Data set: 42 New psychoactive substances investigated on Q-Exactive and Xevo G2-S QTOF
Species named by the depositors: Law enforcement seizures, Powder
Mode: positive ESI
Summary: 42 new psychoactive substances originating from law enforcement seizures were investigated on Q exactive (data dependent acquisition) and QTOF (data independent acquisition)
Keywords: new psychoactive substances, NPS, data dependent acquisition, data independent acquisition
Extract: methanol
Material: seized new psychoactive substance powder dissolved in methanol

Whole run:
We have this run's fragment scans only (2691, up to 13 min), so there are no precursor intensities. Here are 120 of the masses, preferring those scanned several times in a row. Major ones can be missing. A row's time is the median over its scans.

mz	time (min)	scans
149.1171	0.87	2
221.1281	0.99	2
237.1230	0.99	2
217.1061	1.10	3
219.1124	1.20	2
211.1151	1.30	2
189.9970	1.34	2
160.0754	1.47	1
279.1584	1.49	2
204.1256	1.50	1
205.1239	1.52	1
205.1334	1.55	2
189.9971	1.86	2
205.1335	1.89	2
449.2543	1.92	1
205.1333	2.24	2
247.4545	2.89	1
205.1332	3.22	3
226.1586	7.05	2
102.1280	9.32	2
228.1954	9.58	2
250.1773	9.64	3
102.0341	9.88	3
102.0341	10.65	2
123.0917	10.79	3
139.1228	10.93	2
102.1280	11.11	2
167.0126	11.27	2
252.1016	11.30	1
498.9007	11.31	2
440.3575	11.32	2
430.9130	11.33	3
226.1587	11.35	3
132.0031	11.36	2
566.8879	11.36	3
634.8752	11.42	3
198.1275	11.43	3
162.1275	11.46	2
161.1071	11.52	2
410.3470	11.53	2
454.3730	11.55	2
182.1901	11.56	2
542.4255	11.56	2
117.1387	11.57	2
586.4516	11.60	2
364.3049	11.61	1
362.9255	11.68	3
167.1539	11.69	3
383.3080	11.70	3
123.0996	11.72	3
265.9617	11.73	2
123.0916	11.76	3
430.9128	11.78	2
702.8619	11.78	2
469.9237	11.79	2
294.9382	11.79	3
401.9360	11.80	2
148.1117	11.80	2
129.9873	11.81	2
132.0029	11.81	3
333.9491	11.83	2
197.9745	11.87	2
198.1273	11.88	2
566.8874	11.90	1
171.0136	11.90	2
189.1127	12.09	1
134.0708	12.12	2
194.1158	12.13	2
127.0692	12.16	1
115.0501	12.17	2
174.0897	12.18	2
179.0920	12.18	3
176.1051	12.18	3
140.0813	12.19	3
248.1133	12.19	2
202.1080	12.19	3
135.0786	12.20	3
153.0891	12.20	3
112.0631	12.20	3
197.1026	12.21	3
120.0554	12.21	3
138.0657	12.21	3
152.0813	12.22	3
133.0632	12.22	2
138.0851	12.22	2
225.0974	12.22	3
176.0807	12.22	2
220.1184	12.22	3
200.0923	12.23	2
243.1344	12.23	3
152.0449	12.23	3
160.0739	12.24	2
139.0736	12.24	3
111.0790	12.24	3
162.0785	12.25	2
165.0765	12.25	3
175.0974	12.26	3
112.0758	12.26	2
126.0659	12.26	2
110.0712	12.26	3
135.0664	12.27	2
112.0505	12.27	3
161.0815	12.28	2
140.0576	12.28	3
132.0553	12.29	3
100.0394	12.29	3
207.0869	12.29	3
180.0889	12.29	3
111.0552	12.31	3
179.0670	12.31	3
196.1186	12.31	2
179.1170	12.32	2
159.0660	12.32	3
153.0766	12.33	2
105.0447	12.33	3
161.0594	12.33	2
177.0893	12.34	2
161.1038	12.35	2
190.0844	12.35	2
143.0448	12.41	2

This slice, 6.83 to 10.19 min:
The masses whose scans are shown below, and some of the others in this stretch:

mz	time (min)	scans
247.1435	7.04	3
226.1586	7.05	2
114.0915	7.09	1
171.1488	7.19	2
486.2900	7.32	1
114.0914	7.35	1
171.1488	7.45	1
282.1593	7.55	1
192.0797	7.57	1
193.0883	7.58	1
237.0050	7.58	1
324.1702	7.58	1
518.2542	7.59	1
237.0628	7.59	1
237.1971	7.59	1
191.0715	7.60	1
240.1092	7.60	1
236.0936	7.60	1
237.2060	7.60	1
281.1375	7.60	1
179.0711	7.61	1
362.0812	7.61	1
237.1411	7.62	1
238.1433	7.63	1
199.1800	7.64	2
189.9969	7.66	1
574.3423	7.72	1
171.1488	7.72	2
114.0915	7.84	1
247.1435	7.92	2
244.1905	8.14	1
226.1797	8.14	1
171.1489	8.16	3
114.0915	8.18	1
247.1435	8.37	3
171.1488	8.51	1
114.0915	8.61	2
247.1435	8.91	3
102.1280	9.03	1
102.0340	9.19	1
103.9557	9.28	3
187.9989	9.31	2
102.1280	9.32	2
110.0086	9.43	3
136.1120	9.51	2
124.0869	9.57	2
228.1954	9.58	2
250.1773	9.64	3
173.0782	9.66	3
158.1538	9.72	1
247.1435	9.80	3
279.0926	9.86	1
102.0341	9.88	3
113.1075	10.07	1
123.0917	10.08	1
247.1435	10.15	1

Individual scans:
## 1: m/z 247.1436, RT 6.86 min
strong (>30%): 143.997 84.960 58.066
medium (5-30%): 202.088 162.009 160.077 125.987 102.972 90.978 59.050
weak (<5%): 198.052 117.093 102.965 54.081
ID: Ion formula probably C14H19N2O2+. Some main peaks are unassigned, so the spectrum may be mixed.

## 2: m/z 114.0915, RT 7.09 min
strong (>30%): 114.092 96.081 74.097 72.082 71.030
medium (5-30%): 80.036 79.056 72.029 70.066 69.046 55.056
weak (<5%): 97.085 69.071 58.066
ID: Ion C6H12NO+, likely [M+H]+ of C6H11NO; structure open. (p = 0.98).
Candidates for C6H11NO [M+H]+, with the chance of each:
Caprolactam, OC1=NCCCCC1 39%
azepan-4-one, O=C1CCCNCC1 3%
2-Acetylpyrrolidine, CC(=O)C1CCCN1 3%
not listed 55%
Annotated peaks:
m/z 55.056 C4H7+ (C2H5NO lost)
m/z 69.071 C5H9+ (CH3NO lost)
m/z 70.066 C4H8N+ (C2H4O lost)
m/z 72.082 C4H10N+ (C2H2O lost)
m/z 79.056 C6H7+ (H2O + NH3 lost)
m/z 96.081 C6H10N+ (H2O lost)
m/z 114.092 C6H12NO+ precursor

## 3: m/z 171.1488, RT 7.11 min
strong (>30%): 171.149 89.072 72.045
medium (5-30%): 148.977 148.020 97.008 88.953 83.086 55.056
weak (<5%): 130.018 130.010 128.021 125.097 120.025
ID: Ion C9H19N2O+, likely [M+H]+ of C9H18N2O; structure open. (p = 0.92).
Candidates for C9H18N2O [M+H]+, with the chance of each:
3-Cyclohexyl-1,1-dimethylurea, CN(C)C(=O)NC1CCCCC1 50%
not listed 50%
Annotated peaks:
m/z 55.056 C4H7+
m/z 72.045 C3H6NO+ (C6H13N lost)
m/z 83.086 C6H11+ (C3H8N2O lost)
m/z 89.072 C3H9N2O+ (C6H10 lost)
m/z 171.149 C9H19N2O+ precursor

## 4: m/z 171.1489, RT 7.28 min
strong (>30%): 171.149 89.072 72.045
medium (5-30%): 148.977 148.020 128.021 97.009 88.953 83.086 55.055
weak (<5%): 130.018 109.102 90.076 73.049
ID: Ion C9H19N2O+, likely [M+H]+ of C9H18N2O; structure open. (p = 0.91).
Candidates for C9H18N2O [M+H]+, with the chance of each:
3-Cyclohexyl-1,1-dimethylurea, CN(C)C(=O)NC1CCCCC1 49%
not listed 51%
Annotated peaks:
m/z 55.055 C4H7+
m/z 72.045 C3H6NO+ (C6H13N lost)
m/z 83.086 C6H11+ (C3H8N2O lost)
m/z 89.072 C3H9N2O+ (C6H10 lost)
m/z 171.149 C9H19N2O+ precursor

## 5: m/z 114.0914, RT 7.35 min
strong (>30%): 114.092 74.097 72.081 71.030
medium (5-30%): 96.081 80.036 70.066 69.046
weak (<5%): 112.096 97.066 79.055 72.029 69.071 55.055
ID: Ion C6H12NO+, likely [M+H]+ of C6H11NO; structure open. (p = 0.97).
Candidates for C6H11NO [M+H]+, with the chance of each:
Caprolactam, OC1=NCCCCC1 39%
azepan-4-one, O=C1CCCNCC1 3%
2-Acetylpyrrolidine, CC(=O)C1CCCN1 3%
not listed 55%
Annotated peaks:
m/z 55.055 C4H7+ (C2H5NO lost)
m/z 69.071 C5H9+ (CH3NO lost)
m/z 70.066 C4H8N+ (C2H4O lost)
m/z 72.081 C4H10N+ (C2H2O lost)
m/z 96.081 C6H10N+ (H2O lost)
m/z 114.092 C6H12NO+ precursor

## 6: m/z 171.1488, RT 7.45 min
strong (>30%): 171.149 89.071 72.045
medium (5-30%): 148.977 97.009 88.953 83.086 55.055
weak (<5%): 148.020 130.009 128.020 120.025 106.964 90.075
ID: Ion C9H19N2O+, likely [M+H]+ of C9H18N2O; structure open. (p = 0.92).
Candidates for C9H18N2O [M+H]+, with the chance of each:
3-Cyclohexyl-1,1-dimethylurea, CN(C)C(=O)NC1CCCCC1 49%
not listed 51%
Annotated peaks:
m/z 55.055 C4H7+
m/z 72.045 C3H6NO+ (C6H13N lost)
m/z 83.086 C6H11+ (C3H8N2O lost)
m/z 89.071 C3H9N2O+ (C6H10 lost)
m/z 171.149 C9H19N2O+ precursor

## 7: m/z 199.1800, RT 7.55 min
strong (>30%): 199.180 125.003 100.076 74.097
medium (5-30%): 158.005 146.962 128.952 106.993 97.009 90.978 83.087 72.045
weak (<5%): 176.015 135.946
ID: Ion C11H23N2O+, likely [M+H]+ of C11H22N2O; structure open. (p = 0.92). Likely class: Organic carbonic acids and derivatives.
Candidates for C11H22N2O [M+H]+, with the chance of each:
3-cyclohexyl-1,1-diethylurea, CCN(CC)C(=O)NC1CCCCC1 36%
not listed 64%
Annotated peaks:
m/z 72.045 C3H6NO+
m/z 74.097 C4H12N+
m/z 83.087 C6H11+
m/z 100.076 C5H10NO+ (C6H13N lost)
m/z 199.180 C11H23N2O+ precursor

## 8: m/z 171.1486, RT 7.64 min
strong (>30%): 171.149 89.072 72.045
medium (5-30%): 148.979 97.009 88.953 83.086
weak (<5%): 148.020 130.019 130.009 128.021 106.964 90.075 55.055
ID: Ion C9H19N2O+, likely [M+H]+ of C9H18N2O; structure open. (p = 0.92).
Candidates for C9H18N2O [M+H]+, with the chance of each:
3-Cyclohexyl-1,1-dimethylurea, CN(C)C(=O)NC1CCCCC1 49%
not listed 51%
Annotated peaks:
m/z 55.055 C4H7+
m/z 72.045 C3H6NO+ (C6H13N lost)
m/z 83.086 C6H11+ (C3H8N2O lost)
m/z 89.072 C3H9N2O+ (C6H10 lost)
m/z 171.149 C9H19N2O+ precursor

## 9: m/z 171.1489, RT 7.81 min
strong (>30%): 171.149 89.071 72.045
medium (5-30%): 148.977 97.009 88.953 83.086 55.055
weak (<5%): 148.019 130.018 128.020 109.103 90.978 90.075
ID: Ion C9H19N2O+, likely [M+H]+ of C9H18N2O; structure open. (p = 0.92).
Candidates for C9H18N2O [M+H]+, with the chance of each:
3-Cyclohexyl-1,1-dimethylurea, CN(C)C(=O)NC1CCCCC1 49%
not listed 51%
Annotated peaks:
m/z 55.055 C4H7+
m/z 72.045 C3H6NO+ (C6H13N lost)
m/z 83.086 C6H11+ (C3H8N2O lost)
m/z 89.071 C3H9N2O+ (C6H10 lost)
m/z 171.149 C9H19N2O+ precursor

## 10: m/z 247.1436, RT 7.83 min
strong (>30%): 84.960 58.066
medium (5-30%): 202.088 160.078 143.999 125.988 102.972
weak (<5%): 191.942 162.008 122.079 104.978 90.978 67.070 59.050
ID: Ion formula probably C14H19N2O2+. Some main peaks are unassigned, so the spectrum may be mixed.

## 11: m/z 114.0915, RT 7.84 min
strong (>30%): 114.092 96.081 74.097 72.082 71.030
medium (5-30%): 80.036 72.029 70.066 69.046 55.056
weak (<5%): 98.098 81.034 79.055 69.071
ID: Ion C6H12NO+, likely [M+H]+ of C6H11NO; structure open. (p = 0.98).
Candidates for C6H11NO [M+H]+, with the chance of each:
Caprolactam, OC1=NCCCCC1 39%
azepan-4-one, O=C1CCCNCC1 3%
2-Acetylpyrrolidine, CC(=O)C1CCCN1 3%
not listed 55%
Annotated peaks:
m/z 55.056 C4H7+ (C2H5NO lost)
m/z 69.071 C5H9+ (CH3NO lost)
m/z 70.066 C4H8N+ (C2H4O lost)
m/z 72.082 C4H10N+ (C2H2O lost)
m/z 79.055 C6H7+ (H2O + NH3 lost)
m/z 96.081 C6H10N+ (H2O lost)
m/z 114.092 C6H12NO+ precursor

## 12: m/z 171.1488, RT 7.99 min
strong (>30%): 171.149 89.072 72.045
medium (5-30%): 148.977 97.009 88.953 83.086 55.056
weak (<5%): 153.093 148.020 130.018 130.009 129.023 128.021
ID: Ion C9H19N2O+, likely [M+H]+ of C9H18N2O; structure open. (p = 0.92).
Candidates for C9H18N2O [M+H]+, with the chance of each:
3-Cyclohexyl-1,1-dimethylurea, CN(C)C(=O)NC1CCCCC1 50%
not listed 50%
Annotated peaks:
m/z 55.056 C4H7+
m/z 72.045 C3H6NO+ (C6H13N lost)
m/z 83.086 C6H11+ (C3H8N2O lost)
m/z 89.072 C3H9N2O+ (C6H10 lost)
m/z 171.149 C9H19N2O+ precursor

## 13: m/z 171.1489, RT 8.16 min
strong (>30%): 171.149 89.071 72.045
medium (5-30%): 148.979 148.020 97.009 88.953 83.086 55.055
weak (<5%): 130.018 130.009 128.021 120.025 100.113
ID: Ion C9H19N2O+, likely [M+H]+ of C9H18N2O; structure open. (p = 0.93).
Candidates for C9H18N2O [M+H]+, with the chance of each:
3-Cyclohexyl-1,1-dimethylurea, CN(C)C(=O)NC1CCCCC1 50%
not listed 50%
Annotated peaks:
m/z 55.055 C4H7+
m/z 72.045 C3H6NO+ (C6H13N lost)
m/z 83.086 C6H11+ (C3H8N2O lost)
m/z 89.071 C3H9N2O+ (C6H10 lost)
m/z 171.149 C9H19N2O+ precursor

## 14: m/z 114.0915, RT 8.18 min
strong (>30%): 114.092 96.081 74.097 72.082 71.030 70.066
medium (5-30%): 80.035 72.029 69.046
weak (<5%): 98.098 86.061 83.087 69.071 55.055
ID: Ion C6H12NO+, likely [M+H]+ of C6H11NO; structure open. (p = 0.97).
Candidates for C6H11NO [M+H]+, with the chance of each:
Caprolactam, OC1=NCCCCC1 39%
azepan-4-one, O=C1CCCNCC1 3%
2-Acetylpyrrolidine, CC(=O)C1CCCN1 3%
not listed 55%
Annotated peaks:
m/z 69.071 C5H9+ (CH3NO lost)
m/z 70.066 C4H8N+ (C2H4O lost)
m/z 72.082 C4H10N+ (C2H2O lost)
m/z 96.081 C6H10N+ (H2O lost)
m/z 114.092 C6H12NO+ precursor

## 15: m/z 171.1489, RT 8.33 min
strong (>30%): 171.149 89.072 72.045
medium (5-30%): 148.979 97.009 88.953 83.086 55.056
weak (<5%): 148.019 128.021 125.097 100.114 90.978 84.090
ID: Ion C9H19N2O+, likely [M+H]+ of C9H18N2O; structure open. (p = 0.92).
Candidates for C9H18N2O [M+H]+, with the chance of each:
3-Cyclohexyl-1,1-dimethylurea, CN(C)C(=O)NC1CCCCC1 49%
not listed 51%
Annotated peaks:
m/z 55.056 C4H7+
m/z 72.045 C3H6NO+ (C6H13N lost)
m/z 83.086 C6H11+ (C3H8N2O lost)
m/z 89.072 C3H9N2O+ (C6H10 lost)
m/z 171.149 C9H19N2O+ precursor

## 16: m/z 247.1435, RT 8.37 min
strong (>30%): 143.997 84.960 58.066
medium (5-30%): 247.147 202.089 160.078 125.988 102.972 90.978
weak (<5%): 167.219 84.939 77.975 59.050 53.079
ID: Ion formula probably C14H19N2O2+. Some main peaks are unassigned, so the spectrum may be mixed.

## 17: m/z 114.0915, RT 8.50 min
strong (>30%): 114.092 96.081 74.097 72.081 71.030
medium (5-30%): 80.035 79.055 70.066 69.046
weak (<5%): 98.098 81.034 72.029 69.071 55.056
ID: Ion C6H12NO+, likely [M+H]+ of C6H11NO; structure open. (p = 0.98).
Candidates for C6H11NO [M+H]+, with the chance of each:
Caprolactam, OC1=NCCCCC1 39%
azepan-4-one, O=C1CCCNCC1 3%
2-Acetylpyrrolidine, CC(=O)C1CCCN1 3%
not listed 55%
Annotated peaks:
m/z 55.056 C4H7+ (C2H5NO lost)
m/z 70.066 C4H8N+ (C2H4O lost)
m/z 72.081 C4H10N+ (C2H2O lost)
m/z 79.055 C6H7+ (H2O + NH3 lost)
m/z 96.081 C6H10N+ (H2O lost)
m/z 114.092 C6H12NO+ precursor

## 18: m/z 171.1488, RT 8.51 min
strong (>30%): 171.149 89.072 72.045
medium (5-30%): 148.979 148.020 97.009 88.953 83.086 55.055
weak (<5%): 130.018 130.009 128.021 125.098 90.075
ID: Ion C9H19N2O+, likely [M+H]+ of C9H18N2O; structure open. (p = 0.92).
Candidates for C9H18N2O [M+H]+, with the chance of each:
3-Cyclohexyl-1,1-dimethylurea, CN(C)C(=O)NC1CCCCC1 50%
not listed 50%
Annotated peaks:
m/z 55.055 C4H7+
m/z 72.045 C3H6NO+ (C6H13N lost)
m/z 83.086 C6H11+ (C3H8N2O lost)
m/z 89.072 C3H9N2O+ (C6H10 lost)
m/z 171.149 C9H19N2O+ precursor

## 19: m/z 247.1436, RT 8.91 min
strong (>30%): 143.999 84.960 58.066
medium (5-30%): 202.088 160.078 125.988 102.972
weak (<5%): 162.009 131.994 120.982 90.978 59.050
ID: Ion formula probably C14H19N2O2+. Some main peaks are unassigned, so the spectrum may be mixed.

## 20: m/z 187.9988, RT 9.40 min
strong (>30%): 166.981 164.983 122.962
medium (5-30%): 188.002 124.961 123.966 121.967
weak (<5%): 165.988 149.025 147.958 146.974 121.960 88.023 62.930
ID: Reads as inorganic or metal-containing ion. (p = 0.80)

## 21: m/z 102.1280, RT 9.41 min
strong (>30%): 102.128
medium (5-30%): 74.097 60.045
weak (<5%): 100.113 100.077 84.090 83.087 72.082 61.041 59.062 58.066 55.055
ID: Ion C6H16N+, likely [M+H]+ of C6H15N; structure open.

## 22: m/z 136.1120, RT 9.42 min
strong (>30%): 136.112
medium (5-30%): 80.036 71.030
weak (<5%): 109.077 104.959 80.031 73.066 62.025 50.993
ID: The ion is C9H14N+.

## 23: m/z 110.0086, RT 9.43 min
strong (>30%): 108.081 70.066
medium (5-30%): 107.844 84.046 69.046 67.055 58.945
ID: Unknown.

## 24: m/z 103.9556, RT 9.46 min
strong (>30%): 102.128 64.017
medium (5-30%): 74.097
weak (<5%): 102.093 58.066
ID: Unknown.

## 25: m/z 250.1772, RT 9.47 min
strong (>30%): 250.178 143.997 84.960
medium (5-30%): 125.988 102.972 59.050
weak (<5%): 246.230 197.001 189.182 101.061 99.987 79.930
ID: The ion is C13H25NNaO2+. Another ion of the same compound would help confirm this. Some main peaks are unassigned, so the spectrum may be mixed.

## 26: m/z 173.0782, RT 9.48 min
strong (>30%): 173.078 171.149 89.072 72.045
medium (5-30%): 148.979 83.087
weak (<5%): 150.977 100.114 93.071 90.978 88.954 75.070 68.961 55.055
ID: The ion is C6H14NaO4+. Another ion of the same compound would help confirm this. Some main peaks are unassigned, so the spectrum may be mixed.

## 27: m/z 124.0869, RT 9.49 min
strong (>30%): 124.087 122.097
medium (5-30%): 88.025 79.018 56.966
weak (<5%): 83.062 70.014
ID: Ion formula probably C6H10N3+.

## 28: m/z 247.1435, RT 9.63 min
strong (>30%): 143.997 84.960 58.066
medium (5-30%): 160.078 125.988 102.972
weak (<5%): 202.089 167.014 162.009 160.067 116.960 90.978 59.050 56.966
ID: Ion formula probably C14H19N2O2+. Some main peaks are unassigned, so the spectrum may be mixed.

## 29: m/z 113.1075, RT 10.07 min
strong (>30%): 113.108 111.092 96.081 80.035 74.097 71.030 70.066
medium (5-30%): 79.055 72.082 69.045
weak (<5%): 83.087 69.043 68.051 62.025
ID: Ion C6H13N2+, likely [M+H]+ of C6H12N2; structure open. (p = 0.97).
Annotated peaks:
m/z 69.045 C3H5N2+ (C3H8 lost)
m/z 70.066 C4H8N+ (C2H5N lost)
m/z 72.082 C4H10N+ (C2H3N lost)
m/z 74.097 C4H12N+ (C2HN lost)
m/z 96.081 C6H10N+ (NH3 lost)
m/z 113.108 C6H13N2+ precursor

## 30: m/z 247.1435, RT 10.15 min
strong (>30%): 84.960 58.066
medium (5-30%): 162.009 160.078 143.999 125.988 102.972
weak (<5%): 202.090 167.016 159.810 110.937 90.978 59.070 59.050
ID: Ion formula probably C14H19N2O2+. Some main peaks are unassigned, so the spectrum may be mixed.

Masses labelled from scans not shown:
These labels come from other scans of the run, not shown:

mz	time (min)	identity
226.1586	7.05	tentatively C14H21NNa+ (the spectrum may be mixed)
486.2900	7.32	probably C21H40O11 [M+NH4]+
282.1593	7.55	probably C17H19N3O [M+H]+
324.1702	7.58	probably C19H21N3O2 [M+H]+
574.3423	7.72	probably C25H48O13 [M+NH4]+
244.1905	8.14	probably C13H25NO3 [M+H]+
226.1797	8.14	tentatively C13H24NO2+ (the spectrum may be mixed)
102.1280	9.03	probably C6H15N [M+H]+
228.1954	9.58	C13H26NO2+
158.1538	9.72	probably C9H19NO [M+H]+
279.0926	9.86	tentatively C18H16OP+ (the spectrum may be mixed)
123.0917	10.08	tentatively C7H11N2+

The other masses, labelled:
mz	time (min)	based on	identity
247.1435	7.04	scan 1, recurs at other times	tentatively C14H19N2O2+ (the spectrum may be mixed) (perhaps background, or a peak's tail)
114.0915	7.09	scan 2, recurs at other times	probably C6H11NO [M+H]+ (perhaps background, or a peak's tail)
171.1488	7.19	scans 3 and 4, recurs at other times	probably C9H18N2O [M+H]+ (perhaps background, or a peak's tail)
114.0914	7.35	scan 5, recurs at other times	probably C6H11NO [M+H]+ (perhaps background, or a peak's tail)
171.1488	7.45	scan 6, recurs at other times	probably C9H18N2O [M+H]+ (perhaps background, or a peak's tail)
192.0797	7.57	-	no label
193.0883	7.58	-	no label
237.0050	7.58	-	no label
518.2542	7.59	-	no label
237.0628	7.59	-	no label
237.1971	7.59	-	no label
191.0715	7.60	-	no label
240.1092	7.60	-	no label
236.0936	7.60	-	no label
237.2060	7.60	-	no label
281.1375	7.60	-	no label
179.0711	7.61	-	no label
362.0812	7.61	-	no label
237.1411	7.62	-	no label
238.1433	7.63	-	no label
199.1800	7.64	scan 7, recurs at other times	probably C11H22N2O [M+H]+ (perhaps background, or a peak's tail)
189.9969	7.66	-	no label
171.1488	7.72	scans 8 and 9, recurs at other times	probably C9H18N2O [M+H]+ (perhaps background, or a peak's tail)
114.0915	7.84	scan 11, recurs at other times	probably C6H11NO [M+H]+ (perhaps background, or a peak's tail)
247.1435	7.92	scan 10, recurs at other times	tentatively C14H19N2O2+ (the spectrum may be mixed) (perhaps background, or a peak's tail)
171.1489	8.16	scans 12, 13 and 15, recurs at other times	probably C9H18N2O [M+H]+ (perhaps background, or a peak's tail)
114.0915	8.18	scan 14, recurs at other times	probably C6H11NO [M+H]+ (perhaps background, or a peak's tail)
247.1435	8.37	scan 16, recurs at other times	tentatively C14H19N2O2+ (the spectrum may be mixed) (perhaps background, or a peak's tail)
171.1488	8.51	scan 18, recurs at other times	probably C9H18N2O [M+H]+ (perhaps background, or a peak's tail)
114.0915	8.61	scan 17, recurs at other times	probably C6H11NO [M+H]+ (perhaps background, or a peak's tail)
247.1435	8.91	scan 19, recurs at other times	tentatively C14H19N2O2+ (the spectrum may be mixed) (perhaps background, or a peak's tail)
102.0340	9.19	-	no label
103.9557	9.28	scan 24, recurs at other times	no label (perhaps background, or a peak's tail)
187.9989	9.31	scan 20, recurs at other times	probably an inorganic or metal-containing ion (perhaps background, or a peak's tail)
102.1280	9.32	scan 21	probably C6H15N [M+H]+
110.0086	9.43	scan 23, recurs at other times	no label (perhaps background, or a peak's tail)
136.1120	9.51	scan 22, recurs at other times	probably C9H14N+ (perhaps background, or a peak's tail)
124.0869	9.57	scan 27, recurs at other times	tentatively C6H10N3+ (perhaps background, or a peak's tail)
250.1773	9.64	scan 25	probably C13H25NNaO2+ (the spectrum may be mixed)
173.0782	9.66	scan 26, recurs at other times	probably C6H14NaO4+ (the spectrum may be mixed) (perhaps background, or a peak's tail)
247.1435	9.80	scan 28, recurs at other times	tentatively C14H19N2O2+ (the spectrum may be mixed) (perhaps background, or a peak's tail)
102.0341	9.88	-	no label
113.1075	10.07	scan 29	probably C6H12N2 [M+H]+
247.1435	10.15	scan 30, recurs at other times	tentatively C14H19N2O2+ (the spectrum may be mixed) (perhaps background, or a peak's tail)